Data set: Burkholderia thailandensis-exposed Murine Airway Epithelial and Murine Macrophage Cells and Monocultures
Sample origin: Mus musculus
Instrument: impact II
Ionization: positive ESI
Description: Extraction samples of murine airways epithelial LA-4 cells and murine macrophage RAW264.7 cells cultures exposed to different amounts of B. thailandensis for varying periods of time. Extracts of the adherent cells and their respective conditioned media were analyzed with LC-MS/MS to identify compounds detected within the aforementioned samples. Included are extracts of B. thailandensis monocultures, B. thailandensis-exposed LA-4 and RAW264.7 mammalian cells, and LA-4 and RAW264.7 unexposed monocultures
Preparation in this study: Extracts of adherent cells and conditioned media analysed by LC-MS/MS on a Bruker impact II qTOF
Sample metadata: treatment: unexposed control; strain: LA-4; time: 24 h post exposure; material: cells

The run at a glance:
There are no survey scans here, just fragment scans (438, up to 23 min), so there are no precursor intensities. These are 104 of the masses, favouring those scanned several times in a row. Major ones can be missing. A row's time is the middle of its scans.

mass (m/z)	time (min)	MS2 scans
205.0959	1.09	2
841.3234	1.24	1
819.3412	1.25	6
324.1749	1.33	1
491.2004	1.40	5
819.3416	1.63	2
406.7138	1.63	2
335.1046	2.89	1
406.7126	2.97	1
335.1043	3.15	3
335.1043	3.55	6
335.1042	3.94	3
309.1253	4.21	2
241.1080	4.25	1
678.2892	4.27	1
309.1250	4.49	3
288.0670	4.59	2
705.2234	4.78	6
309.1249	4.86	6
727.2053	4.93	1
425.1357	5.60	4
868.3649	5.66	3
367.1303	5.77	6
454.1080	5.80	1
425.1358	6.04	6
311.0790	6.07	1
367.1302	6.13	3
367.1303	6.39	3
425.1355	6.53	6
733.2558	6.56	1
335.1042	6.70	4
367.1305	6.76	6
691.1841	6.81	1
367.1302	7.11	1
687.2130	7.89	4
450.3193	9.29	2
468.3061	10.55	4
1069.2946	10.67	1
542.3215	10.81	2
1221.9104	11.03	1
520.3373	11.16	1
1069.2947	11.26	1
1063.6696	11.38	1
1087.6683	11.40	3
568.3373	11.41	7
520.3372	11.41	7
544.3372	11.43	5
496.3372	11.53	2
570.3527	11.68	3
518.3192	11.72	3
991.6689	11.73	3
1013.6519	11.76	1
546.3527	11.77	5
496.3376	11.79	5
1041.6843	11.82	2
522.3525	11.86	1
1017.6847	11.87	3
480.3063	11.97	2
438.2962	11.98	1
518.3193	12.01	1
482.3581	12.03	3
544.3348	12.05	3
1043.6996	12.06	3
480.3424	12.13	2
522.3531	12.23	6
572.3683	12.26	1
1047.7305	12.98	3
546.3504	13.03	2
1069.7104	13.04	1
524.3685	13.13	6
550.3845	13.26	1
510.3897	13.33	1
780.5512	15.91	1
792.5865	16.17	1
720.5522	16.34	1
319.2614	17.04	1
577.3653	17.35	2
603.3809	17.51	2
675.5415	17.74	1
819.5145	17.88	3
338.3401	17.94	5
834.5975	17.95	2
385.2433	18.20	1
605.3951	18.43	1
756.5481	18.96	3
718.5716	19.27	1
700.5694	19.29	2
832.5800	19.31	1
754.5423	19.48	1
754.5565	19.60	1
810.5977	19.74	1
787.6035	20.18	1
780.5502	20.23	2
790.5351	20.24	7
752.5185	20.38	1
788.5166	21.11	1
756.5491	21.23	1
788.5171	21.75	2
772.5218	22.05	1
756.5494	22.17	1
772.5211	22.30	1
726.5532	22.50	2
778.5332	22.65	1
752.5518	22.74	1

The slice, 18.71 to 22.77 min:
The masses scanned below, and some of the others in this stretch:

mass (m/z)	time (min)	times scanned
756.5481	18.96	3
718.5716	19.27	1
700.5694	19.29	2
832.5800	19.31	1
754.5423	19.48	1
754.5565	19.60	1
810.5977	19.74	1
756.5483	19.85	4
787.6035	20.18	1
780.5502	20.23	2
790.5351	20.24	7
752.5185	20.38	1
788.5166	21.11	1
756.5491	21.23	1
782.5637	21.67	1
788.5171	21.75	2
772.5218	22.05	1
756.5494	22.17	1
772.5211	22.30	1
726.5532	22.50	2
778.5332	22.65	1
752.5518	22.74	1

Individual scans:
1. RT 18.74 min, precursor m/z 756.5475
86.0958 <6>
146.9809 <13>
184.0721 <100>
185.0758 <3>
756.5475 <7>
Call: C42H79NO8P+; most likely C42H78NO8P as [M+H]+. No structure assigned. (p = 0.89).
Fragment ions: 756.5475: C42H79NO8P+ (precursor) | 86.0958: C5H12N+

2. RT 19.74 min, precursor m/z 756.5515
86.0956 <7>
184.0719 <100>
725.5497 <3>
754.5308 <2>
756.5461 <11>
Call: Ion formula probably C42H79NO8P+. (p = 0.53).
Fragment ions: 756.5461: C42H79NO8P+ (precursor) | 86.0956: C5H12N+

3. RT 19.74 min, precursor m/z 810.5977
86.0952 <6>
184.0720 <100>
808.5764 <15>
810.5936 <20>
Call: C46H85NO8P+; most likely C46H84NO8P as [M+H]+. No structure assigned. (p = 0.82).
Fragment ions: 810.5936: C46H85NO8P+ (precursor) | 86.0952: C5H12N+

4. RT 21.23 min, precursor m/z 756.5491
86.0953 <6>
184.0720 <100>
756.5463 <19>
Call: C42H79NO8P+; most likely C42H78NO8P as [M+H]+. No structure assigned. (p = 0.89).
Fragment ions: 756.5463: C42H79NO8P+ (precursor) | 86.0953: C5H12N+

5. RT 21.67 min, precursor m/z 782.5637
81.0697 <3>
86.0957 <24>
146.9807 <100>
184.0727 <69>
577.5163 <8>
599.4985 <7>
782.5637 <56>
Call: C42H82NNaO8P+; most likely C42H82NO8P as [M+Na]+. No structure assigned. (p = 0.73). Likely class: Glycerophospholipids.
Fragment ions: 782.5637: C42H82NNaO8P+ (precursor) | 599.4985: C37H68NaO4+ | 577.5163: C37H69O4+ | 146.9807: C2H5NaO4P+ | 86.0957: C5H12N+

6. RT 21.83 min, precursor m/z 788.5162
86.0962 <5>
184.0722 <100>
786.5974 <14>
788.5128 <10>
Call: Ion formula probably C43H76NNaO8P+. (p = 0.53).
Fragment ions: 788.5128: C43H76NNaO8P+ (precursor) | 86.0962: C5H12N+

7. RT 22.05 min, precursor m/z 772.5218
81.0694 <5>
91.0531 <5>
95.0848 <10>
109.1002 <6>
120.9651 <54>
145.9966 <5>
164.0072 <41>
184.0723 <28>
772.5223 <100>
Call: By mass alone: 95.0848 C7H11+, 81.0694 C6H9+.

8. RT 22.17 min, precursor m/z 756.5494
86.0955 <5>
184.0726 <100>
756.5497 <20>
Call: C42H79NO8P+; most likely C42H78NO8P as [M+H]+. No structure assigned. (p = 0.89).
Fragment ions: 756.5497: C42H79NO8P+ (precursor) | 86.0955: C5H12N+

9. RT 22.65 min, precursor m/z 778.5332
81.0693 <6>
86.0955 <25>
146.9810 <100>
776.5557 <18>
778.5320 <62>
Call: Likely the lipid PC 34:3 (C42H78NO8P, [M+Na]+). Another ion of the same compound would help confirm this. (p = 0.76).
Fragment ions: 778.5320: C42H78NNaO8P+ (precursor) | 146.9810: C2H5NaO4P+ | 86.0955: C5H12N+ | 81.0693: C6H9+

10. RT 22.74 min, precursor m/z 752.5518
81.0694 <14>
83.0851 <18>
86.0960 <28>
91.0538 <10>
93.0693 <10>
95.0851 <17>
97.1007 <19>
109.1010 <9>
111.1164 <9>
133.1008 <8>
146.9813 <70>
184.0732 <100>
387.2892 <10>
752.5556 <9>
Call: By mass alone: 133.1008 C10H13+, 111.1164 C8H15+, 109.1010 C8H13+, 97.1007 C7H13+, 95.0851 C7H11+, 93.0693 C7H9+, 91.0538 C7H7+, 86.0960 C5H12N+, 83.0851 C6H11+, 81.0694 C6H9+.

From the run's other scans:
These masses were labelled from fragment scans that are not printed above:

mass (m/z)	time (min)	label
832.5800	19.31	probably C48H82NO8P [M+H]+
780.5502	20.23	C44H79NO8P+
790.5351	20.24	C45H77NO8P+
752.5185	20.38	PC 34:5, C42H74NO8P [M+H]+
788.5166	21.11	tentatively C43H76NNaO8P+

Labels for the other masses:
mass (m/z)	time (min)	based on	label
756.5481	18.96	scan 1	probably C42H78NO8P [M+H]+
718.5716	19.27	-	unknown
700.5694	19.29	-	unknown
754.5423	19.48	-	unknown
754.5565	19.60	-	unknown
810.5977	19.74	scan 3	probably C46H84NO8P [M+H]+
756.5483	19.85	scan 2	tentatively C42H79NO8P+
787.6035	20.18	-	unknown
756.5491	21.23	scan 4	probably C42H78NO8P [M+H]+
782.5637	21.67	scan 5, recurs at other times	probably C42H82NO8P [M+Na]+ (perhaps background, or a peak's tail)
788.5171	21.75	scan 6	tentatively C43H76NNaO8P+
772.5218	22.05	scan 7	unknown
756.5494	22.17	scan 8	probably C42H78NO8P [M+H]+
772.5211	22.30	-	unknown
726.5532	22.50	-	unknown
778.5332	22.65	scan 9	likely PC 34:3, C42H78NO8P [M+Na]+
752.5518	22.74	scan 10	unknown